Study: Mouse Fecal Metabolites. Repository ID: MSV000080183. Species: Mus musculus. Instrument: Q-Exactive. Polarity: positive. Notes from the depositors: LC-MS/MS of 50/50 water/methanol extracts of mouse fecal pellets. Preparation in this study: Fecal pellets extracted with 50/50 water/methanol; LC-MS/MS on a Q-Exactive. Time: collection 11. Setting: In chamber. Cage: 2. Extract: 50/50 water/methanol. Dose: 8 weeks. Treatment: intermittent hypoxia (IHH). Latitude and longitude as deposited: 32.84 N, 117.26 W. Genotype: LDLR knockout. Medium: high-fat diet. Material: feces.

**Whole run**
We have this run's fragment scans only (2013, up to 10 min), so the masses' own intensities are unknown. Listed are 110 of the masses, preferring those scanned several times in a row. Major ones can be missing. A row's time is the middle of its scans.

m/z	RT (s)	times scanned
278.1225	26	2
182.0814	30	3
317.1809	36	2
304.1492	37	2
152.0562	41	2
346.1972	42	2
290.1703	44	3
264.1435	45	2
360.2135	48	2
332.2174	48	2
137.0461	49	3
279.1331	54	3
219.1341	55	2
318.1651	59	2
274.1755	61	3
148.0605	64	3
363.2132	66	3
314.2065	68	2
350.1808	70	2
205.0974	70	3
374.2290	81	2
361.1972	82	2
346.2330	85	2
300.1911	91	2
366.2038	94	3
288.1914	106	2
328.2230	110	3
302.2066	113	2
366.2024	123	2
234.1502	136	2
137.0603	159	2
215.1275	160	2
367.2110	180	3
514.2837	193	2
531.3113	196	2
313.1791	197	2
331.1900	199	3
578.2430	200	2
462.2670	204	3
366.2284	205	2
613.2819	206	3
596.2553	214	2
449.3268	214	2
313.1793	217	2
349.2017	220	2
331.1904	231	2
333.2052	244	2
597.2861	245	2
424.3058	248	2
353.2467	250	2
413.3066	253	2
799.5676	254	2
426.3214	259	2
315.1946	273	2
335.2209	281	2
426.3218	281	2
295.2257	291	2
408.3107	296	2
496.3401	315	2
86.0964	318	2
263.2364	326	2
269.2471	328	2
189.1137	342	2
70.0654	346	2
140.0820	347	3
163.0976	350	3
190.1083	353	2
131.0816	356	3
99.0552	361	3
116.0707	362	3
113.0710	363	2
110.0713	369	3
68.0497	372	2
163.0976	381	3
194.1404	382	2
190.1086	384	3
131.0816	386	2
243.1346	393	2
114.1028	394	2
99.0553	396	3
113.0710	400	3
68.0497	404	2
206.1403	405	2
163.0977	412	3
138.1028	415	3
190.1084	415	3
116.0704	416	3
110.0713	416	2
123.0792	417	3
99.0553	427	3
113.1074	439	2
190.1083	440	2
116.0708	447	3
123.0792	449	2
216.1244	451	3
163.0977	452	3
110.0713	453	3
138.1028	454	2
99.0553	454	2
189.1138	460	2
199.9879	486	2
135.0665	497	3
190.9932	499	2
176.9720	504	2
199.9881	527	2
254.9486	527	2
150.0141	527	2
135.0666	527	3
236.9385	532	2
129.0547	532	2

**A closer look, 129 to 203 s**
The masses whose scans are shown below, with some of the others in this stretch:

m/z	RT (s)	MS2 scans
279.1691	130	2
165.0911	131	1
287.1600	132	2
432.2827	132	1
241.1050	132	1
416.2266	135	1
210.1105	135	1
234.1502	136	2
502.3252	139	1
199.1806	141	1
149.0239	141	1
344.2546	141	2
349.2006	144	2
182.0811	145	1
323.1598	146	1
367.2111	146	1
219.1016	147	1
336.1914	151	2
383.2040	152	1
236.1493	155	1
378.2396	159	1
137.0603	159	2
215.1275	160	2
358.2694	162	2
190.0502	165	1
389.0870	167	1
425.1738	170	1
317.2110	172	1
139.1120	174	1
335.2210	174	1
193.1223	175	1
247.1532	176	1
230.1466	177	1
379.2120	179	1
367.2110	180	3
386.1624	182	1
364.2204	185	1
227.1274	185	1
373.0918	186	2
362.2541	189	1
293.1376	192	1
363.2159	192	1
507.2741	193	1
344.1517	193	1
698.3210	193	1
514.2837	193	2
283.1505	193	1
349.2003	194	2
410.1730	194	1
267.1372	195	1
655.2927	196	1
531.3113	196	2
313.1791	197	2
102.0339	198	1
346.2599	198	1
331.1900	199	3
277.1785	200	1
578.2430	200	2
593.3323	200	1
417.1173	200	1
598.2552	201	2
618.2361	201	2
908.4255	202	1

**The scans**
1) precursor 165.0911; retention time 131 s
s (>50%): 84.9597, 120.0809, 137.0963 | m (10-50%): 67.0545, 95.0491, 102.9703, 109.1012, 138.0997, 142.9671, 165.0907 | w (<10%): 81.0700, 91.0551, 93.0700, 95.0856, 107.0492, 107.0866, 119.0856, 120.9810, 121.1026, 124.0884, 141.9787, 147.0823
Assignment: Losses from the precursor: CO to 137.0963. By mass alone: 120.0809 C8H10N+, 119.0856 C9H11+, 109.1012 C8H13+, 107.0866 C8H11+, 95.0856 C7H11+, 93.0700 C7H9+, 81.0700 C6H9+, 67.0545 C5H7+.

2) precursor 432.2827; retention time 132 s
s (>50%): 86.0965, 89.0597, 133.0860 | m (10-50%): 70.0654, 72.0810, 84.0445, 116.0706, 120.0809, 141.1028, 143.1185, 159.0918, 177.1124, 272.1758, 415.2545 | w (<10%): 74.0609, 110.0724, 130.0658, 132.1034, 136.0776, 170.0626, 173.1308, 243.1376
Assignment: Best ion formula, uncertain: C18H42NO10+. A better scan would help confirm this. Confidence 0.72.
Peak formulas, by exact mass: 415.2545: C18H39O10+ loss of NH3 | 177.1124: C8H17O4+ | 133.0860: C6H13O3+ | 89.0597: C4H9O2+

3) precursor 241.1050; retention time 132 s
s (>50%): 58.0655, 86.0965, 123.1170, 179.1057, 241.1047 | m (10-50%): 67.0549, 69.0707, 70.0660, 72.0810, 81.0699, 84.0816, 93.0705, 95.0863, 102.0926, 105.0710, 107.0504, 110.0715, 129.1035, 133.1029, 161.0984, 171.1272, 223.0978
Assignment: By mass alone: 105.0710 C8H9+, 95.0863 C7H11+, 86.0965 C5H12N+, 84.0816 C5H10N+, 81.0699 C6H9+, 72.0810 C4H10N+, 70.0660 C4H8N+, 69.0707 C5H9+, 67.0549 C5H7+, 58.0655 C3H8N+.

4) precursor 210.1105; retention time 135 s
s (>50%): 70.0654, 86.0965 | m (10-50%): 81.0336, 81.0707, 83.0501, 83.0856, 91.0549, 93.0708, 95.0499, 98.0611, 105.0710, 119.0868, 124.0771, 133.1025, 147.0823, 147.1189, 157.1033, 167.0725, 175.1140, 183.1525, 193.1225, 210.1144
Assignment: Composition C9H17NNaO3+; not identified further. Another ion of the same compound would help confirm this. Confidence 0.96.
Peak formulas, by exact mass: 105.0710: C8H9+ | 98.0611: C5H8NO+ | 95.0499: C6H7O+ | 93.0708: C7H9+ | 91.0549: C7H7+ | 86.0965: C5H12N+ | 83.0856: C6H11+ | 83.0501: C5H7O+ | 81.0707: C6H9+ | 81.0336: C5H5O+ | 70.0654: C4H8N+

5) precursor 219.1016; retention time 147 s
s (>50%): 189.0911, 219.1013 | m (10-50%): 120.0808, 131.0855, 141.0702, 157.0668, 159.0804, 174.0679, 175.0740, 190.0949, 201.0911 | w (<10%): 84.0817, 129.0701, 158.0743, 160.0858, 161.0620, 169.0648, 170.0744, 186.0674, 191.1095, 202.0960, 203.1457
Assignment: Level 4: C13H15O3+.
Peak formulas, by exact mass: 219.1013: precursor | 201.0911: C13H13O2+ loss of H2O | 189.0911: C12H13O2+ loss of CH2O | 174.0679: C11H10O2+• | 169.0648: C12H9O+ | 159.0804: C11H11O+ loss of C2H4O2 | 141.0702: C11H9+ loss of C2H6O3 | 131.0855: C10H11+ loss of C3H4O3 | 129.0701: C10H9+ loss of C3H6O3

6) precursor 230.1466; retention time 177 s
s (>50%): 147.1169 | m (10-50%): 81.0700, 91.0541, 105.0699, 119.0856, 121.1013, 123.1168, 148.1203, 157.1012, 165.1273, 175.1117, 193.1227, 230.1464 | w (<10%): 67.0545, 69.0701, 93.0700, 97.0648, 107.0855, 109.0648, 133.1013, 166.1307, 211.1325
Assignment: Likely the lipid FA 12:2;O2 (C12H20O4, [M+H]+). What was isolated is the M+1 isotope of that ion. Confidence 0.70.

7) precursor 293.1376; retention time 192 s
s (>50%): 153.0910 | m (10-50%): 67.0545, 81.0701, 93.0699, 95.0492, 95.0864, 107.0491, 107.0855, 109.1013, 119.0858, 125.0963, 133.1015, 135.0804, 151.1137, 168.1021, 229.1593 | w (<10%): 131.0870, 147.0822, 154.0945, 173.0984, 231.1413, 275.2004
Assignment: C16H21O5+; most likely C16H20O5 as [M+H]+. No structure assigned. Confidence 0.72.
Peak formulas, by exact mass: 153.0910: C9H13O2+ | 135.0804: C9H11O+ | 133.1015: C10H13+ | 125.0963: C8H13O+ | 119.0858: C9H11+ | 109.1013: C8H13+ | 107.0855: C8H11+ | 107.0491: C7H7O+ | 95.0864: C7H11+ | 95.0492: C6H7O+ | 93.0699: C7H9+ | 81.0701: C6H9+ | 67.0545: C5H7+

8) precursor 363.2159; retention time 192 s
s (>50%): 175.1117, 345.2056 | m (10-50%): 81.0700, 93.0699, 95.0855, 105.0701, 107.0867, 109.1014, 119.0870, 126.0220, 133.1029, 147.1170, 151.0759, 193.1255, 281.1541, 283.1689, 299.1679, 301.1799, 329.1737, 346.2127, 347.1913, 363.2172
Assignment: Losses from the precursor: H2O to 345.2056. By mass alone: 147.1170 C11H15+, 109.1014 C8H13+, 105.0701 C8H9+, 95.0855 C7H11+, 93.0699 C7H9+, 81.0700 C6H9+.

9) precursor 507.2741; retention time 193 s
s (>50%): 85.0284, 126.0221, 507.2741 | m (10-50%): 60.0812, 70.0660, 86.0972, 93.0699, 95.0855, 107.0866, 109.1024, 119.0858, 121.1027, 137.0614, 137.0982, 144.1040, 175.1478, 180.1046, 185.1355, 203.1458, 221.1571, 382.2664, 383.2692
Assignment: C23H43N2O8S+; most likely C23H42N2O8S as [M+H]+. No structure assigned. Confidence 0.73.
Structure candidates for C23H42N2O8S [M+H]+, most likely first: C[N+](C)(C)CC(CC(=O)[O-])OC(=O)CCCCCCCC=CCCCC(=O)NCCS(=O)(=O)O (in silico): 0.11 | none of these: 0.89
Peak formulas, by exact mass: 507.2741: precursor | 221.1571: C11H25O2S+ | 203.1458: C11H23OS+ | 185.1355: C11H21S+ | 180.1046: C7H18NO2S+ | 175.1478: C13H19+ | 126.0221: C2H8NO3S+ | 119.0858: C9H11+ | 107.0866: C8H11+ | 95.0855: C7H11+ | 93.0699: C7H9+ | 86.0972: C5H12N+ | 85.0284: C4H5O2+ | 70.0660: C4H8N+ | 60.0812: C3H10N+

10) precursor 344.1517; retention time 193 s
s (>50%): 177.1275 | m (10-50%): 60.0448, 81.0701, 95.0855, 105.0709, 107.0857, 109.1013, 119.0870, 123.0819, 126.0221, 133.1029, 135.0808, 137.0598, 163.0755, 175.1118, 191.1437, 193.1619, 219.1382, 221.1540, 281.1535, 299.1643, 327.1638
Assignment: C16H26NO5S+; most likely C16H25NO5S as [M+H]+. No structure assigned. Confidence 0.71.
Peak formulas, by exact mass: 221.1540: C14H21O2+ | 219.1382: C14H19O2+ | 191.1437: C13H19O+ | 177.1275: C12H17O+ | 175.1118: C12H15O+ | 163.0755: C10H11O2+ | 137.0598: C8H9O2+ | 135.0808: C9H11O+ | 126.0221: C2H8NO3S+ | 109.1013: C8H13+ | 107.0857: C8H11+ | 105.0709: C8H9+ | 95.0855: C7H11+ | 81.0701: C6H9+ | 60.0448: C2H6NO+

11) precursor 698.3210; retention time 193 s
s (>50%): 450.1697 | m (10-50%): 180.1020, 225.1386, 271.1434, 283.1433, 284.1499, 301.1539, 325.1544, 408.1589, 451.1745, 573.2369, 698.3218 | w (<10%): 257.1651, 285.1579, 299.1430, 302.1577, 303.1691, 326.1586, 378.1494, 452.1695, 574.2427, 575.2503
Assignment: C35H48N5O8S+; most likely C35H47N5O8S as [M+H]+. No structure assigned. Confidence 0.85.
Peak formulas, by exact mass: 698.3218: precursor | 574.2427: C33H36NO8+ | 573.2369: C28H37N4O7S+ | 452.1695: C25H26NO7+ | 450.1697: C21H28N3O6S+ | 408.1589: C19H26N3O5S+ | 285.1579: C9H25N4O4S+ | 257.1651: C16H21N2O+ | 180.1020: C10H14NO2+

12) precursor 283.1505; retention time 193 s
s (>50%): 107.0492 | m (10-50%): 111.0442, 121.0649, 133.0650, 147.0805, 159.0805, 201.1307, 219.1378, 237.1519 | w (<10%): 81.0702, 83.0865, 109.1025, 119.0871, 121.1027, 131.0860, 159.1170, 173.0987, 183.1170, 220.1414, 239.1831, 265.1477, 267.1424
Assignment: By mass alone: 159.1170 C12H15+, 131.0860 C10H11+, 83.0865 C6H11+.

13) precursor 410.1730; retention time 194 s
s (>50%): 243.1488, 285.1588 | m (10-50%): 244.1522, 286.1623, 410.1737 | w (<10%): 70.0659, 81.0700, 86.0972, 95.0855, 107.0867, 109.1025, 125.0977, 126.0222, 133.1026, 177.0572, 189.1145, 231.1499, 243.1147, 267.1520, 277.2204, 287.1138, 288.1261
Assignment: Best ion formula, uncertain: C19H28N3O5S+. Confidence 0.58.
Peak formulas, by exact mass: 410.1737: precursor | 285.1588: C17H21N2O2+ | 243.1488: C15H19N2O+ | 126.0222: C2H8NO3S+ | 81.0700: C6H9+

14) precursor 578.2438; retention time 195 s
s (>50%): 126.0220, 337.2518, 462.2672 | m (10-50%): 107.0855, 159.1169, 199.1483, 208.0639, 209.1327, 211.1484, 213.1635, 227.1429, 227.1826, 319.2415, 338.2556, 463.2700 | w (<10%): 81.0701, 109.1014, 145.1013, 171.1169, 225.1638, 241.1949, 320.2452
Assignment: Tentatively 3-Sulfocholyltaurine, CC(CCC(=O)NCCS(=O)(=O)O)C1CCC2C3C(O)CC4CC(OS(=O)(=O)O)CCC4(C)C3CC(O)C12C or a related isomer (C26H45NO10S2, [M+H-H2O]+). Confidence 0.52. Class: Steroids and steroid derivatives.
Structure candidates, most likely first: 3-Sulfocholyltaurine, CC(CCC(=O)NCCS(=O)(=O)O)C1CCC2C3C(O)CC4CC(OS(=O)(=O)O)CCC4(C)C3CC(O)C12C as [M+H-H2O]+: 0.20 | CC(CCC(=O)NCCS(=O)(=O)O)C1CCC2C3C(OS(=O)(=O)O)CC4CC(O)CCC4(C)C3CC(O)C12C as [M+H-H2O]+: 0.07 | CC(CCC(=O)NCCS(=O)(=O)O)C1CCC2C3C(O)C=C4CC(OS(=O)(=O)O)CCC4(C)C3CCC12C as [M+H]+: 0.06 | none of these: 0.67
Peak formulas, by exact mass: 462.2672: C22H40NO9+ | 337.2518: C24H33O+ | 319.2415: C24H31+ | 241.1949: C18H25+ | 227.1826: C14H27S+ | 227.1429: C16H19O+ | 225.1638: C17H21+ | 213.1635: C16H21+ | 211.1484: C16H19+ | 209.1327: C16H17+ | 208.0639: C7H14NO4S+ | 199.1483: C15H19+ | 171.1169: C13H15+ | 159.1169: C12H15+ | 145.1013: C11H13+ | 126.0220: C2H8NO3S+ | 109.1014: C8H13+ | 107.0855: C8H11+ | 81.0701: C6H9+

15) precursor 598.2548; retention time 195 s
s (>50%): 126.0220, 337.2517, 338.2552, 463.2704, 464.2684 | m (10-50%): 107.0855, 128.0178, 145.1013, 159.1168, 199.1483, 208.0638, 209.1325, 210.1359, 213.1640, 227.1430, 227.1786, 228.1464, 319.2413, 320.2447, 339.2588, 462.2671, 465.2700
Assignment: By mass alone: 159.1168 C12H15+, 145.1013 C11H13+, 107.0855 C8H11+.

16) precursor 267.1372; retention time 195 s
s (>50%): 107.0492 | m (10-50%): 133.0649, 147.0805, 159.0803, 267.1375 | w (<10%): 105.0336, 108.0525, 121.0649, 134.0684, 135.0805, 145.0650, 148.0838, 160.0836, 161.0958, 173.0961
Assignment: C18H19O2+; most likely C18H18O2 as [M+H]+. No structure assigned. Confidence 0.79.
Structure candidates for C18H18O2 [M+H]+, most likely first: 4b,5,6,10b,11,12-hexahydrochrysene-2,8-diol, Oc1ccc2c(c1)CCC1c3ccc(O)cc3CCC21: 0.08 | Oc1ccc2c(c1)CCC1(C2)Cc2ccc(O)cc2C1: 0.05 | Oc1ccc2c(c1)CC1(CC2)Cc2ccc(O)cc2C1: 0.04 | none of these: 0.83
Peak formulas, by exact mass: 267.1375: precursor | 173.0961: C12H13O+ loss of C6H6O | 159.0803: C11H11O+ | 147.0805: C10H11O+ | 133.0649: C9H9O+ | 121.0649: C8H9O+ | 107.0492: C7H7O+

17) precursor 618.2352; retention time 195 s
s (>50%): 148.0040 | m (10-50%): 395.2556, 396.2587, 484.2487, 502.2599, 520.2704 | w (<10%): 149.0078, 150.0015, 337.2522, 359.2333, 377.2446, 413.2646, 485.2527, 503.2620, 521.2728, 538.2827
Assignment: Tentatively 3-Sulfocholyltaurine, CC(CCC(=O)NCCS(=O)(=O)O)C1CCC2C3C(O)CC4CC(OS(=O)(=O)O)CCC4(C)C3CC(O)C12C or a related isomer (C26H45NO10S2, [M+Na]+). Confidence 0.52. Class: Steroids and steroid derivatives.
Structure candidates for C26H45NO10S2 [M+Na]+, most likely first: 3-Sulfocholyltaurine, CC(CCC(=O)NCCS(=O)(=O)O)C1CCC2C3C(O)CC4CC(OS(=O)(=O)O)CCC4(C)C3CC(O)C12C: 0.14 | CC(CCC(=O)NCCS(=O)(=O)O)C1CCC2C3C(OS(=O)(=O)O)CC4CC(O)CCC4(C)C3CC(O)C12C: 0.09 | CC(CCC(=O)NCCS(=O)(=O)O)C1CCC2C3C(OS(=O)(=O)O)C(O)C4CC(O)CCC4(C)C3CCC12C: 0.07 | none of these: 0.70
Peak formulas, by exact mass: 538.2827: C26H45NNaO7S+ loss of SO3 | 520.2704: C26H43NNaO6S+ loss of H2O4S

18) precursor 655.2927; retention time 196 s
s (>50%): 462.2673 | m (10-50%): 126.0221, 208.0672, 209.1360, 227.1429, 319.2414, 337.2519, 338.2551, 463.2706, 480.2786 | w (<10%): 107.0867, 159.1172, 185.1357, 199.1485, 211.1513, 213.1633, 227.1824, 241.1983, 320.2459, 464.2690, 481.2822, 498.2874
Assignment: C28H51N2O11S2+; most likely C28H47NO11S2 as [M+NH4]+. No structure assigned. Confidence 0.75. Class: Steroids and steroid derivatives.
Peak formulas, by exact mass: 498.2874: C26H44NO6S+ | 241.1983: C15H29S+ | 227.1824: C14H27S+ | 227.1429: C16H19O+ | 213.1633: C16H21+ | 209.1360: C13H21S+ | 208.0672: C10H12N2OS+• | 199.1485: C15H19+ | 185.1357: C11H21S+ | 159.1172: C12H15+ | 126.0221: C2H8NO3S+

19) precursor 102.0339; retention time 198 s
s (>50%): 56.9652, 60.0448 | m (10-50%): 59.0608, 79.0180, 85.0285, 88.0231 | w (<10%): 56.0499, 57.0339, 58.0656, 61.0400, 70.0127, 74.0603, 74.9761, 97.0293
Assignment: No annotation.

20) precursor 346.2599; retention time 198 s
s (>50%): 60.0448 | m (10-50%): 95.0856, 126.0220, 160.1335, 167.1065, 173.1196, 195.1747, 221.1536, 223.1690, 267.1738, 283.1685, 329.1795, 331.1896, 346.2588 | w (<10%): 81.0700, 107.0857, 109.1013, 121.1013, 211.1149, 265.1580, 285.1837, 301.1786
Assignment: Best ion formula, uncertain: C18H36NO5+. A better scan would help confirm this. Confidence 0.84.
Peak formulas, by exact mass: 346.2588: precursor | 195.1747: C13H23O+ | 173.1196: C12H15N+• | 167.1065: C10H15O2+ | 160.1335: C8H18NO2+ | 121.1013: C9H13+ | 109.1013: C8H13+ | 107.0857: C8H11+ | 95.0856: C7H11+ | 81.0700: C6H9+ | 60.0448: C2H6NO+

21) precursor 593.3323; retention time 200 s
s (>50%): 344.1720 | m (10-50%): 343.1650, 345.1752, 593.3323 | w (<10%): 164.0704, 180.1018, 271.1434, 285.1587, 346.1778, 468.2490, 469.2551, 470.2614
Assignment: C33H45N4O6+; most likely C33H44N4O6 as [M+H]+. No structure assigned. Confidence 0.74.
Structure candidates for C33H44N4O6 [M+H]+, most likely first: CCC1=C(C)C(Cc2[nH]c(C=C3N=C(CC4NC(=O)C(C)C4CC)C(C)=C3CCC(=O)O)c(CCC(=O)O)c2C)NC1=O (in silico): 0.16 | none of these: 0.84
Peak formulas, by exact mass: 593.3323: precursor | 468.2490: C26H34N3O5+ | 344.1720: C19H24N2O4+• | 343.1650: C19H23N2O4+ | 285.1587: C17H21N2O2+

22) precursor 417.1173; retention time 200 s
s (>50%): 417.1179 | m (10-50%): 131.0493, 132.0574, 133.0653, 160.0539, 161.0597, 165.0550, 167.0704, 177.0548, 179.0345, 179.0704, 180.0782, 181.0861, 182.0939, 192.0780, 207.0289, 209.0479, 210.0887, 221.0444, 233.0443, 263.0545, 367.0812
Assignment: Unknown.

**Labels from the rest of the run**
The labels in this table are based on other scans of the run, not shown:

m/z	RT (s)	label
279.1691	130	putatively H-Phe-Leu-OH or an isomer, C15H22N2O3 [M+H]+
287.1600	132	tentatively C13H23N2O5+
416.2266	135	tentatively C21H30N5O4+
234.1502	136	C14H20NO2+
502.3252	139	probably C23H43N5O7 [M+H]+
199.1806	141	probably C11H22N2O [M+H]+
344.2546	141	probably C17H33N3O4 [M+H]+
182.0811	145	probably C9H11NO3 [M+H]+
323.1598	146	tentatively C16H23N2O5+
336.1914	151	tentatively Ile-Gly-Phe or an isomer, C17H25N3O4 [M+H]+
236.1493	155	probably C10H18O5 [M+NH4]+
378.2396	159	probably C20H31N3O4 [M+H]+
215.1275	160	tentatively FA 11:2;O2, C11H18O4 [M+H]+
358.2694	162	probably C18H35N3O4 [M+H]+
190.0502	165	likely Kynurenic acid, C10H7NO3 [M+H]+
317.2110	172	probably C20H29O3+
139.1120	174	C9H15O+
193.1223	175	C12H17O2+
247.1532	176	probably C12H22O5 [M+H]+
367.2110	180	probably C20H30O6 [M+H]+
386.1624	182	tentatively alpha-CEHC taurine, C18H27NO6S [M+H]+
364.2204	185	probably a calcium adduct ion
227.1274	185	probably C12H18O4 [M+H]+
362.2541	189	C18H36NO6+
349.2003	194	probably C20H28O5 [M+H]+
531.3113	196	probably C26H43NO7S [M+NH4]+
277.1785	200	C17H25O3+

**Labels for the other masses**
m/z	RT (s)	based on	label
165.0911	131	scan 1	unassigned
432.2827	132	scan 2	tentatively C18H42NO10+
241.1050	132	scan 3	unassigned
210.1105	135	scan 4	probably C9H17NNaO3+
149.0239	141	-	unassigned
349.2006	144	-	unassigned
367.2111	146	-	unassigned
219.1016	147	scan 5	C13H15O3+
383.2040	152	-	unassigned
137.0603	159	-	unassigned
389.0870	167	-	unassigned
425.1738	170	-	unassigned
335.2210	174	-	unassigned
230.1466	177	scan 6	perhaps an isotope peak of C12H21O4+
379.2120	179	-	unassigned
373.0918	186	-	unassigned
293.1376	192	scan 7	probably C16H20O5 [M+H]+
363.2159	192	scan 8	unassigned
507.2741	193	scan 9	probably C23H42N2O8S [M+H]+
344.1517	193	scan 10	probably C16H25NO5S [M+H]+
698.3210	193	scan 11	probably C35H47N5O8S [M+H]+
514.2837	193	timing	probably [M+H]+ of the molecule that gives 531.3113 (C26H43NO7S)
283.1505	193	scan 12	unassigned
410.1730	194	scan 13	tentatively C19H28N3O5S+
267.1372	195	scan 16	probably C18H18O2 [M+H]+
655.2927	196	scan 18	probably C28H47NO11S2 [M+NH4]+
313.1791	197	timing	probably [M+H-2H2O]+ of the molecule that gives 349.2003 (C20H28O5)
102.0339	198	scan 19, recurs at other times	unassigned (perhaps background, or a peak's tail)
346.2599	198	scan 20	tentatively C18H36NO5+
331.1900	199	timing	probably [M+H-H2O]+ of the molecule that gives 349.2003 (C20H28O5)
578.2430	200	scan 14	tentatively 3-Sulfocholyltaurine or an isomer, C26H45NO10S2 [M+H-H2O]+
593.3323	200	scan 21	probably C33H44N4O6 [M+H]+
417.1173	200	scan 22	unassigned
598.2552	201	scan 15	unassigned
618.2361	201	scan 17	tentatively 3-Sulfocholyltaurine or an isomer, C26H45NO10S2 [M+Na]+
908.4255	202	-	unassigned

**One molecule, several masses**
- At 194 s, 3 masses probably come from one molecule, C20H28O5: 349.2003 [M+H]+, 331.1900 [M+H-H2O]+ and 313.1791 [M+H-2H2O]+.
- At 196 s, 2 masses probably come from one molecule, C26H43NO7S: 531.3113 [M+NH4]+ and 514.2837 [M+H]+.